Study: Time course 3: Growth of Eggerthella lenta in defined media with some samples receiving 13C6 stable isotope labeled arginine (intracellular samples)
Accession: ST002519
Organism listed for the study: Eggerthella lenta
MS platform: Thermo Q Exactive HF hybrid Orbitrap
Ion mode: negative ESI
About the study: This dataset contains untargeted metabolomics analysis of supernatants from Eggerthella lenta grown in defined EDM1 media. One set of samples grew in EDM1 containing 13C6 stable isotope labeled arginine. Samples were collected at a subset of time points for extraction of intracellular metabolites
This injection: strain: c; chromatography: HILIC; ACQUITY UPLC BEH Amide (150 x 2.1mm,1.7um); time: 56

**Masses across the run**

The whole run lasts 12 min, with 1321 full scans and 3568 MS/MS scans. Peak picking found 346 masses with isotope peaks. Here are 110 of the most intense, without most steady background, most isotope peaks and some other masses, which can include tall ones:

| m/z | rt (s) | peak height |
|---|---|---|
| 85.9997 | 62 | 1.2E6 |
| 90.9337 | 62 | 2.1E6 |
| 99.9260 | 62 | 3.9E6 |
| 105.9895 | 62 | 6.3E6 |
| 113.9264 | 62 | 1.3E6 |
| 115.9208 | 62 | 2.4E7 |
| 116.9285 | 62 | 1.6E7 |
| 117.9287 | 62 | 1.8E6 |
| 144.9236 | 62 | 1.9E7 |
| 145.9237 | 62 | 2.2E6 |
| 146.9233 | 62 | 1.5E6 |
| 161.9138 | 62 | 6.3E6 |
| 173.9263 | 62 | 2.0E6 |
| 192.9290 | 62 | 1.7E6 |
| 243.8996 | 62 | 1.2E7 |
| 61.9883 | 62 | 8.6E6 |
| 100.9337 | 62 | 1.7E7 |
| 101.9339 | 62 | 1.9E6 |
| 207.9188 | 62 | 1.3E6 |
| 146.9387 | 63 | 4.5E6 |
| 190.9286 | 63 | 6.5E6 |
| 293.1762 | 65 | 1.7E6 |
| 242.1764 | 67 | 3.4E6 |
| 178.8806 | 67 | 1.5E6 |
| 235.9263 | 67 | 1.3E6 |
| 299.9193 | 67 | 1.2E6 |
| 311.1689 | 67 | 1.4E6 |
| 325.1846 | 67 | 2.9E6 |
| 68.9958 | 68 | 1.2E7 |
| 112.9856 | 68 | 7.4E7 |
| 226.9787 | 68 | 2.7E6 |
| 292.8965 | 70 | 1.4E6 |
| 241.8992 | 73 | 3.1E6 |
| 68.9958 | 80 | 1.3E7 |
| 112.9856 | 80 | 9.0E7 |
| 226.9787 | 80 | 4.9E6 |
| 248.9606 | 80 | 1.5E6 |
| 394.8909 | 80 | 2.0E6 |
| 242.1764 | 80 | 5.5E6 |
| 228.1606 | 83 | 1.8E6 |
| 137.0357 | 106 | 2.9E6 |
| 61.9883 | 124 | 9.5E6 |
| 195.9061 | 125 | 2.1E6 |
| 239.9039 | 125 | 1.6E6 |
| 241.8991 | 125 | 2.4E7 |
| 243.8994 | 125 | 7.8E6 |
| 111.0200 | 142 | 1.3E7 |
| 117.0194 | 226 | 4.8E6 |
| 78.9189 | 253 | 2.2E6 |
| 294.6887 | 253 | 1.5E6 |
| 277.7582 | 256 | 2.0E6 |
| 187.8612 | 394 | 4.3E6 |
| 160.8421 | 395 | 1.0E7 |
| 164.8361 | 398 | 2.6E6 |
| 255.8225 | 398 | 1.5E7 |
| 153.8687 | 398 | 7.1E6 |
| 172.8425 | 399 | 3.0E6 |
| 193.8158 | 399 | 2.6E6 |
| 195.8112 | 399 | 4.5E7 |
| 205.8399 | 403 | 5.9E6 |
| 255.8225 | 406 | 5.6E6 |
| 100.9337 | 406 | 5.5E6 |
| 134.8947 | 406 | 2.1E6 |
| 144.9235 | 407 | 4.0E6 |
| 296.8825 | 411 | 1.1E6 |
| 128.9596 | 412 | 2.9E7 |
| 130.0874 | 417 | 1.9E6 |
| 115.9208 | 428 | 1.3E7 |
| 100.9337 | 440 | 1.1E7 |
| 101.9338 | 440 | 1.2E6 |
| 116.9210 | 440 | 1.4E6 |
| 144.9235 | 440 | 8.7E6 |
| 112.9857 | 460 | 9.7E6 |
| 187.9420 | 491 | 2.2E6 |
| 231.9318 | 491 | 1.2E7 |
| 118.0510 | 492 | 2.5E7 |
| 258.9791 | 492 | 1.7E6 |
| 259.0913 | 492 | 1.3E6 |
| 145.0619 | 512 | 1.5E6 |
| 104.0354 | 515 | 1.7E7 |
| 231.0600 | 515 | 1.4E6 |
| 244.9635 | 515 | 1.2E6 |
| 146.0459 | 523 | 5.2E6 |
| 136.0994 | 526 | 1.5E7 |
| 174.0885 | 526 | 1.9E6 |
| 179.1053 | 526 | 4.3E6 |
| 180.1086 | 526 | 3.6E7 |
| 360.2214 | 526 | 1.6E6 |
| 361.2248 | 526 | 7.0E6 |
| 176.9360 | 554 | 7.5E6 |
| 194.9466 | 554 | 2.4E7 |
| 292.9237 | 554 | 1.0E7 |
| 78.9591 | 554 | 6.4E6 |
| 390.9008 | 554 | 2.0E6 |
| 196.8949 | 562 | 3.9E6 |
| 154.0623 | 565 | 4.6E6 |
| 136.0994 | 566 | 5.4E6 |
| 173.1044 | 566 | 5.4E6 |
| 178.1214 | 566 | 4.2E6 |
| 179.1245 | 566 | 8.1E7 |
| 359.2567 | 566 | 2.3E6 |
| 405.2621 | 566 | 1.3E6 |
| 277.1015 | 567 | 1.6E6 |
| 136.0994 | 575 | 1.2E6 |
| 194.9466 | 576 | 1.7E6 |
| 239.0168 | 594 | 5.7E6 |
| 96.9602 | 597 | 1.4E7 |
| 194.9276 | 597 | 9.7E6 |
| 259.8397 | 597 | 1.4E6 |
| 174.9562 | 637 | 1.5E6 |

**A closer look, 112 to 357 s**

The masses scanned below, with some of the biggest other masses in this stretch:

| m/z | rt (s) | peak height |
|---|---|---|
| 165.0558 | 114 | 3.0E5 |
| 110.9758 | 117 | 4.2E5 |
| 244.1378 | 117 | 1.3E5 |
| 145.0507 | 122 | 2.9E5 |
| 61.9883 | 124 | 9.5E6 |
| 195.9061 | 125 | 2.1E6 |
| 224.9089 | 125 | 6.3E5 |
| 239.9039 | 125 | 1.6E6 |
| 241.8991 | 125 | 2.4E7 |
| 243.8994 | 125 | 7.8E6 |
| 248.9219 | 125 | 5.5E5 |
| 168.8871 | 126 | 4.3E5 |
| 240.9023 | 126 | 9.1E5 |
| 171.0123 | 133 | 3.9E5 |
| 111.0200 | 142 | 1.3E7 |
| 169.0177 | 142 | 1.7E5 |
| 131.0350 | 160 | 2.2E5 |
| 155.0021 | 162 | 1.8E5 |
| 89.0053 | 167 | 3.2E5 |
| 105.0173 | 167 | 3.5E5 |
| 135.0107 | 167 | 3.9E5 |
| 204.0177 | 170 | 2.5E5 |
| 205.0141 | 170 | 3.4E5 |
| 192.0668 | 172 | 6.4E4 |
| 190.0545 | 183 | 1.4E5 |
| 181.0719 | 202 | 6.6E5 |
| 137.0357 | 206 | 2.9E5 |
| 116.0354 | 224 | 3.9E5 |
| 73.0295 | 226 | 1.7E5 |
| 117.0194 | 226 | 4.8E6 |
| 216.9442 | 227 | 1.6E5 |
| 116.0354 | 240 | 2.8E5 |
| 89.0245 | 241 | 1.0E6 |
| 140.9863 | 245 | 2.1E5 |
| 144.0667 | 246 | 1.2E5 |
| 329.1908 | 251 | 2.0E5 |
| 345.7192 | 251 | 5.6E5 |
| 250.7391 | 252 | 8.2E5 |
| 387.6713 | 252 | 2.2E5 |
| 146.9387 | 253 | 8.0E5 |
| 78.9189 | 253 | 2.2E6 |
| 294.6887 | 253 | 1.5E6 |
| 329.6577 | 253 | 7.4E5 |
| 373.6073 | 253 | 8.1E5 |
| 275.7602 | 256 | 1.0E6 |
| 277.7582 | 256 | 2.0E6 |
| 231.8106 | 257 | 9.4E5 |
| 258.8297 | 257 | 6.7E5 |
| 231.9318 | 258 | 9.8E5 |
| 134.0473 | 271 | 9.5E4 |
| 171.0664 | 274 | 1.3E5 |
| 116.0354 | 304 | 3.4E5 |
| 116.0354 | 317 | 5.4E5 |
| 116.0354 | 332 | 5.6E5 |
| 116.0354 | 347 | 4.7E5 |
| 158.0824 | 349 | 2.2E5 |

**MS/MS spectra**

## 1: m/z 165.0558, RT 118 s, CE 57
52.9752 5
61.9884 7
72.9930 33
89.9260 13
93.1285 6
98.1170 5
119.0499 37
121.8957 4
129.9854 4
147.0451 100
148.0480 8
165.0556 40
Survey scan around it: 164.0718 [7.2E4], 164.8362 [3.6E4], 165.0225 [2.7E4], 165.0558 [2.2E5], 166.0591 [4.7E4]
Composition C9H9O3-; not identified further. (p = 1.00).
Annotated peaks: 72.9930 = C2HO3- (C7H8 lost); 119.0499 = C8H7O- (CH2O2 lost); 147.0451 = C9H7O2- (H2O lost); 165.0556 = C9H9O3- (precursor)

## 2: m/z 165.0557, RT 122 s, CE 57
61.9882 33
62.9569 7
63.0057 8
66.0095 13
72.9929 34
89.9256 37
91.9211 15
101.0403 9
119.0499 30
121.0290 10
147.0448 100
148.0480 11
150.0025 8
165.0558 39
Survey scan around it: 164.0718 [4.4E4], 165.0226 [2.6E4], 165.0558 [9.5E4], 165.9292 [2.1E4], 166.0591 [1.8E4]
Composition C9H9O3-; not identified further. (p = 1.00).
Annotated peaks: 72.9929 = C2HO3- (C7H8 lost); 101.0403 = C8H5- (CH2O2 + H2O lost); 119.0499 = C8H7O- (CH2O2 lost); 121.0290 = C7H5O2- (C2H4O lost); 147.0448 = C9H7O2- (H2O lost); 165.0558 = C9H9O3- (precursor)

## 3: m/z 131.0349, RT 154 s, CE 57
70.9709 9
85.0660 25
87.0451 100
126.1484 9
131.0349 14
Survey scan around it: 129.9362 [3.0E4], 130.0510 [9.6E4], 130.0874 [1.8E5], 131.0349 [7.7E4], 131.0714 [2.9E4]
Likely formula C5H8O4 ([M-H]-, ion C5H7O4-). (p = 0.95).
Annotated peaks: 87.0451 = C4H7O2- (CO2 lost); 131.0349 = C5H7O4- (precursor)
Chance of each structure for C5H8O4 [M-H]-: 2-hydroxy-2-methyl-3-oxobutanoic acid, CC(=O)C(C)(O)C(=O)O (0.06); 5-hydroxy-3-oxopentanoic acid, O=C(O)CC(=O)CCO (0.06); Dimethylmalonic acid, CC(C)(C(=O)O)C(=O)O (0.05); something else (0.83)

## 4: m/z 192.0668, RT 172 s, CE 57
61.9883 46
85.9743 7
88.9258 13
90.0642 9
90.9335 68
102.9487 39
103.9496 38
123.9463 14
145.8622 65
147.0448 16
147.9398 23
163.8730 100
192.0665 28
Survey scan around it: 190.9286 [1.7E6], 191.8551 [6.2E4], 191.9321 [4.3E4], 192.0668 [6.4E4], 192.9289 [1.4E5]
Best ion formula, uncertain: C10H10NO3-. The call may need more than this one scan. Much of the strong signal is not assigned to this ion. The spectrum may be mixed.

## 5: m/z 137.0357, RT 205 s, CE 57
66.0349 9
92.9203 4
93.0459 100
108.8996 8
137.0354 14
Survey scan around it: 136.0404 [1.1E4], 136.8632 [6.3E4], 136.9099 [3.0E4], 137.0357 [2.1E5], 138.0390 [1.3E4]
Likely formula C6H6N2O2 ([M-H]-, ion C6H5N2O2-). (p = 0.98).
Annotated peaks: 66.0349 = C4H4N- (C2HNO2 lost); 93.0459 = C5H5N2- (CO2 lost); 137.0354 = C6H5N2O2- (precursor)
Chance of each structure for C6H6N2O2 [M-H]-: Urocanic acid, O=C(O)C=Cc1cnc[nH]1 (0.12); 2-aminonicotinic acid, Nc1ncccc1C(=O)O (0.06); 2-(2H-pyrimidin-5-ylidene)acetic acid, O=C(O)C=C1C=NCN=C1 (0.05); 1H-1,4-diazepine-2-carboxylic acid, O=C(O)C1=CN=CC=CN1 (0.04); something else (0.73)

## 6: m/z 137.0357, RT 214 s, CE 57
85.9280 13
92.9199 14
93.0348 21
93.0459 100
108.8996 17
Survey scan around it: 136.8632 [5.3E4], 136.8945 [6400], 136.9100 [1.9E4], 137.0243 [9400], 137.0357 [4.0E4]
Likely formula C6H6N2O2 ([M-H]-, ion C6H5N2O2-). (p = 0.97).
Annotated peaks: 93.0459 = C5H5N2- (CO2 lost)
Chance of each structure for C6H6N2O2 [M-H]-: Urocanic acid, O=C(O)C=Cc1cnc[nH]1 (0.17); 1H-1,3-diazepine-7-carboxylic acid, O=C(O)C1=CC=CN=CN1 (0.04); 2-aminonicotinic acid, Nc1ncccc1C(=O)O (0.03); something else (0.76)

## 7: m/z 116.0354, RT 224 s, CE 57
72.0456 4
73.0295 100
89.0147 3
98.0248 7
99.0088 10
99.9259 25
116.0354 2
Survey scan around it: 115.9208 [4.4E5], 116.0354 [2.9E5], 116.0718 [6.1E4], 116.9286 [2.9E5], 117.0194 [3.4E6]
Composition C4H6NO3-; not identified further. (p = 1.00).
Annotated peaks: 73.0295 = C3H5O2- (HNCO lost); 98.0248 = C4H4NO2- (H2O lost); 99.0088 = C4H3O3- (NH3 lost); 116.0354 = C4H6NO3- (precursor)

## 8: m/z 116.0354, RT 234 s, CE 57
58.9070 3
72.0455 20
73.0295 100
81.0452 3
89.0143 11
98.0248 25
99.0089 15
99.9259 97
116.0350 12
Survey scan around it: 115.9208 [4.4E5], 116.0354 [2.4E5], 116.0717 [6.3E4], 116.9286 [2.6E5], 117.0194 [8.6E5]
Composition C4H6NO3-; not identified further. (p = 1.00).
Annotated peaks: 72.0455 = C3H6NO- (CO2 lost); 73.0295 = C3H5O2- (HNCO lost); 98.0248 = C4H4NO2- (H2O lost); 99.0089 = C4H3O3- (NH3 lost); 116.0350 = C4H6NO3- (precursor)

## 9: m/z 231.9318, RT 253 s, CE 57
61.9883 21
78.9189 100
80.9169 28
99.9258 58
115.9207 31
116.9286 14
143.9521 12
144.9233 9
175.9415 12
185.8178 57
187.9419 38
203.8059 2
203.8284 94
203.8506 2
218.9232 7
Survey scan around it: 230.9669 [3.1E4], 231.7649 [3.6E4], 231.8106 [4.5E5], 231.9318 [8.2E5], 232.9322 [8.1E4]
Reads as inorganic or metal-containing ion. (p = 0.80)

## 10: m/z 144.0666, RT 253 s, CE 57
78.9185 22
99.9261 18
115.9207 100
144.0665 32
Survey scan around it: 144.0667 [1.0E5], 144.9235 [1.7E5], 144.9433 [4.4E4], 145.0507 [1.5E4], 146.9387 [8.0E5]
Composition C6H10NO3-; not identified further. A better scan would help confirm this. Much of the strong signal is not assigned to this ion.

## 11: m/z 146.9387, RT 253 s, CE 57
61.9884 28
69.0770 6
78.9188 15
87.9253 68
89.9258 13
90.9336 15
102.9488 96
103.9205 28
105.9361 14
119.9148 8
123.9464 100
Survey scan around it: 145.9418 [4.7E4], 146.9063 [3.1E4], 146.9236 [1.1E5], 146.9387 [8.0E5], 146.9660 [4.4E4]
Reads as inorganic or metal-containing ion. (p = 0.80)

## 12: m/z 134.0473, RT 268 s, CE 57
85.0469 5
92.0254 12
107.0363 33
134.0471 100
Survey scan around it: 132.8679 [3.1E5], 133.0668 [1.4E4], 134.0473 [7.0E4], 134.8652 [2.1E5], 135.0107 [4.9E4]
Composition C5H4N5-; not identified further. (p = 1.00).
Annotated peaks: 92.0254 = C4H2N3- (CH2N2 lost); 107.0363 = C4H3N4- (HCN lost); 134.0471 = C5H4N5- (precursor)

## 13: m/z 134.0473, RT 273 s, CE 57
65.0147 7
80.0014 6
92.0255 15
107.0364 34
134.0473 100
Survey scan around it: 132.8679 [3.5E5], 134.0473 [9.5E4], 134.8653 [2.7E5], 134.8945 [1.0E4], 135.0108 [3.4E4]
Composition C5H4N5-; not identified further. (p = 1.00).
Annotated peaks: 65.0147 = C3HN2- (C2H3N3 lost); 92.0255 = C4H2N3- (CH2N2 lost); 107.0364 = C4H3N4- (HCN lost); 134.0473 = C5H4N5- (precursor)

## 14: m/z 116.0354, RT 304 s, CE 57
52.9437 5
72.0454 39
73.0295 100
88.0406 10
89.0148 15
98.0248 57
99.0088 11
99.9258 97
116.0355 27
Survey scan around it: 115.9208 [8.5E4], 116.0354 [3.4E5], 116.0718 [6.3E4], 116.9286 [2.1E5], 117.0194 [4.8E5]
Composition C4H6NO3-; not identified further. (p = 1.00).
Annotated peaks: 72.0454 = C3H6NO- (CO2 lost); 73.0295 = C3H5O2- (HNCO lost); 88.0406 = C3H6NO2- (CO lost); 98.0248 = C4H4NO2- (H2O lost); 99.0088 = C4H3O3- (NH3 lost); 116.0355 = C4H6NO3- (precursor)

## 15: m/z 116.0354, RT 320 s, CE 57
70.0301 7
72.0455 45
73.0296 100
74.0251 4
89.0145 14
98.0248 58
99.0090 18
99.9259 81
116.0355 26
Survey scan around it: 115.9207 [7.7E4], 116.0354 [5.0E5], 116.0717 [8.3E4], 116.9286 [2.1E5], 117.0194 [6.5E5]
Composition C4H6NO3-; not identified further. (p = 1.00).
Annotated peaks: 70.0301 = C3H4NO- (CH2O2 lost); 72.0455 = C3H6NO- (CO2 lost); 73.0296 = C3H5O2- (HNCO lost); 74.0251 = C2H4NO2- (C2H2O lost); 98.0248 = C4H4NO2- (H2O lost); 99.0090 = C4H3O3- (NH3 lost); 116.0355 = C4H6NO3- (precursor)

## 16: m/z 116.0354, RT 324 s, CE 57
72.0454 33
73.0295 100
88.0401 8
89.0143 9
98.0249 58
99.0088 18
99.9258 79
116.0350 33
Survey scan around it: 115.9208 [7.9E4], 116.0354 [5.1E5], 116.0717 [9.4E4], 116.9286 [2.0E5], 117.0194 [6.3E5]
Composition C4H6NO3-; not identified further. (p = 1.00).
Annotated peaks: 72.0454 = C3H6NO- (CO2 lost); 73.0295 = C3H5O2- (HNCO lost); 88.0401 = C3H6NO2- (CO lost); 98.0249 = C4H4NO2- (H2O lost); 99.0088 = C4H3O3- (NH3 lost); 116.0350 = C4H6NO3- (precursor)

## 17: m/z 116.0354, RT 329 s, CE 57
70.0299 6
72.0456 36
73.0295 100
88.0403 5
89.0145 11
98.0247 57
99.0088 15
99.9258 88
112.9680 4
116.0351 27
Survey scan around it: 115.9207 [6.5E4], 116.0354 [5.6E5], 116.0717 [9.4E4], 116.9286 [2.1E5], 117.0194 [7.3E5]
Composition C4H6NO3-; not identified further. (p = 1.00).
Annotated peaks: 70.0299 = C3H4NO- (CH2O2 lost); 72.0456 = C3H6NO- (CO2 lost); 73.0295 = C3H5O2- (HNCO lost); 88.0403 = C3H6NO2- (CO lost); 98.0247 = C4H4NO2- (H2O lost); 99.0088 = C4H3O3- (NH3 lost); 116.0351 = C4H6NO3- (precursor)

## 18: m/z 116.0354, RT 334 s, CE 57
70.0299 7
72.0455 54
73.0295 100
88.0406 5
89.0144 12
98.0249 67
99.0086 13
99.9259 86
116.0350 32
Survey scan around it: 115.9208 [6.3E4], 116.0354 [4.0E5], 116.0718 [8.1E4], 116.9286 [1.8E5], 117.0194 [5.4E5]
Composition C4H6NO3-; not identified further. (p = 1.00).
Annotated peaks: 70.0299 = C3H4NO- (CH2O2 lost); 72.0455 = C3H6NO- (CO2 lost); 73.0295 = C3H5O2- (HNCO lost); 88.0406 = C3H6NO2- (CO lost); 98.0249 = C4H4NO2- (H2O lost); 99.0086 = C4H3O3- (NH3 lost); 116.0350 = C4H6NO3- (precursor)

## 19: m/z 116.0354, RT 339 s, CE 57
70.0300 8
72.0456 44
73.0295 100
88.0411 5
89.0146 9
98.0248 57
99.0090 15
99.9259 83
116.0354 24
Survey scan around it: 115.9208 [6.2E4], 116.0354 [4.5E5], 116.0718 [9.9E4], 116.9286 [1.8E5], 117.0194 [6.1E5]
Composition C4H6NO3-; not identified further. (p = 1.00).
Annotated peaks: 70.0300 = C3H4NO- (CH2O2 lost); 72.0456 = C3H6NO- (CO2 lost); 73.0295 = C3H5O2- (HNCO lost); 88.0411 = C3H6NO2- (CO lost); 98.0248 = C4H4NO2- (H2O lost); 99.0090 = C4H3O3- (NH3 lost); 116.0354 = C4H6NO3- (precursor)

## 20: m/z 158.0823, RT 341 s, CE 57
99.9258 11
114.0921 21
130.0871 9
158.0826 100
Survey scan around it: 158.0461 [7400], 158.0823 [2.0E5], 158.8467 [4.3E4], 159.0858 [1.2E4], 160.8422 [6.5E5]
Likely formula C7H13NO3 ([M-H]-, ion C7H12NO3-). (p = 0.99).
Annotated peaks: 114.0921 = C6H12NO- (CO2 lost); 130.0871 = C6H12NO2- (CO lost); 158.0826 = C7H12NO3- (precursor)
Chance of each structure for C7H13NO3 [M-H]-: 3-amino-5-methyl-2-oxohexanoic acid, CC(C)CC(N)C(=O)C(=O)O (0.09); 2-formamido-4-methylpentanoic acid, CC(C)CC(NC=O)C(=O)O (0.09); 2-formamido-3-methylpentanoic acid, CCC(C)C(NC=O)C(=O)O (0.06); 3-amino-4-methyl-2-oxohexanoic acid, CCC(C)C(N)C(=O)C(=O)O (0.05); 2-(2-methylbutylamino)-2-oxoacetic acid, CCC(C)CNC(=O)C(=O)O (0.05); something else (0.66)

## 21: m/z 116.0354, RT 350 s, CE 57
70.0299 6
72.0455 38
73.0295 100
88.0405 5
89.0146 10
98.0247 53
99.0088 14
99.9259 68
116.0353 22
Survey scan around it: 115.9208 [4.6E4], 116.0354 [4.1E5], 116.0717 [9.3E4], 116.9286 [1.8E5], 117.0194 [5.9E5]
Composition C4H6NO3-; not identified further. (p = 1.00).
Annotated peaks: 70.0299 = C3H4NO- (CH2O2 lost); 72.0455 = C3H6NO- (CO2 lost); 73.0295 = C3H5O2- (HNCO lost); 88.0405 = C3H6NO2- (CO lost); 98.0247 = C4H4NO2- (H2O lost); 99.0088 = C4H3O3- (NH3 lost); 116.0353 = C4H6NO3- (precursor)

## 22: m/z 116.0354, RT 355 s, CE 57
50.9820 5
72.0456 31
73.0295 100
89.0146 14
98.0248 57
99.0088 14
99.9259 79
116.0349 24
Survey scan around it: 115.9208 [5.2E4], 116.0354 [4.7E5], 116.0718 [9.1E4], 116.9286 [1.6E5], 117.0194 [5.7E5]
Composition C4H6NO3-; not identified further. (p = 1.00).
Annotated peaks: 72.0456 = C3H6NO- (CO2 lost); 73.0295 = C3H5O2- (HNCO lost); 98.0248 = C4H4NO2- (H2O lost); 99.0088 = C4H3O3- (NH3 lost); 116.0349 = C4H6NO3- (precursor)

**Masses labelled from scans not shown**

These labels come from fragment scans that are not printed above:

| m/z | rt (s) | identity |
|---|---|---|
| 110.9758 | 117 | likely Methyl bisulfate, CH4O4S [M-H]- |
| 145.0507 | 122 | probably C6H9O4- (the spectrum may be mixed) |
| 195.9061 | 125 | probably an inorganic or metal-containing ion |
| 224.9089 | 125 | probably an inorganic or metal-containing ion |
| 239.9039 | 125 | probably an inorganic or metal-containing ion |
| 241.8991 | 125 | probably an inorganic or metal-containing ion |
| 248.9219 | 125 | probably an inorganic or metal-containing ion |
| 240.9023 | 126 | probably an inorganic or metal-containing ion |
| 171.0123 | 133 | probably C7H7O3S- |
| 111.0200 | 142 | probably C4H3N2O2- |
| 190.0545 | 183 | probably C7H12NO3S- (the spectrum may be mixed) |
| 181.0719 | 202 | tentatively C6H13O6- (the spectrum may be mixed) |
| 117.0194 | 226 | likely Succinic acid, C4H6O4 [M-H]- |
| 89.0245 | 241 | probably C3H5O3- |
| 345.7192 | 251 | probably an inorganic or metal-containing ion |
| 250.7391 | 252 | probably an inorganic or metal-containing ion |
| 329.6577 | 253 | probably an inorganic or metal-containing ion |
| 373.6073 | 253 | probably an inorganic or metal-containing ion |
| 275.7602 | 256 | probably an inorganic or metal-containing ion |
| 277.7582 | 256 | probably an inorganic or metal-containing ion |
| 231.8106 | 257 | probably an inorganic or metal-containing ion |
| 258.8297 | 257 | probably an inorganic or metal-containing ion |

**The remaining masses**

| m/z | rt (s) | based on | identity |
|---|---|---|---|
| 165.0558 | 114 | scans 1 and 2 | C9H9O3- |
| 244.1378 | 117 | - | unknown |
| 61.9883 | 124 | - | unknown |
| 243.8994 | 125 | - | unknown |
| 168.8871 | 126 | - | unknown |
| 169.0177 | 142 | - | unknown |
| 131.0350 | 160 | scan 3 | probably C5H8O4 [M-H]- |
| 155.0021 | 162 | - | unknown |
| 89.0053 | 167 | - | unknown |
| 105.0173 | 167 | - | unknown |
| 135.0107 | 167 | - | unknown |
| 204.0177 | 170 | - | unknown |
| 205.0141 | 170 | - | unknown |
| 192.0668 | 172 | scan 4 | tentatively C10H10NO3- (the spectrum may be mixed) |
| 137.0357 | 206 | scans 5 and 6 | probably C6H6N2O2 [M-H]- |
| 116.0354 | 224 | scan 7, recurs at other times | C4H6NO3- (perhaps background, or a peak's tail) |
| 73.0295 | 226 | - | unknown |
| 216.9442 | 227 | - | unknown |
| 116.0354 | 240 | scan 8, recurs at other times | C4H6NO3- (perhaps background, or a peak's tail) |
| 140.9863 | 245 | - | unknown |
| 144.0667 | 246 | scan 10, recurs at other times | probably C6H10NO3- (the spectrum may be mixed) (perhaps background, or a peak's tail) |
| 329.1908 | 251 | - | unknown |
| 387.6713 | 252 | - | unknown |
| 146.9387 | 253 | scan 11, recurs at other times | probably an inorganic or metal-containing ion (perhaps background, or a peak's tail) |
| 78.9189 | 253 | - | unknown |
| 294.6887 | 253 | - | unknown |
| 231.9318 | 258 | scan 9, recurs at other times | probably an inorganic or metal-containing ion (perhaps background, or a peak's tail) |
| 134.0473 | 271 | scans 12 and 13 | C5H4N5- |
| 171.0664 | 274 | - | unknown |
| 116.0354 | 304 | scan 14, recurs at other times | C4H6NO3- (perhaps background, or a peak's tail) |
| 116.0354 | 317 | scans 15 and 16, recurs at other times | C4H6NO3- (perhaps background, or a peak's tail) |
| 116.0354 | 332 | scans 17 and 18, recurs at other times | C4H6NO3- (perhaps background, or a peak's tail) |
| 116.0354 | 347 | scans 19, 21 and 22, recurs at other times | C4H6NO3- (perhaps background, or a peak's tail) |
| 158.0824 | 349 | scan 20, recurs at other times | probably C7H13NO3 [M-H]- (perhaps background, or a peak's tail) |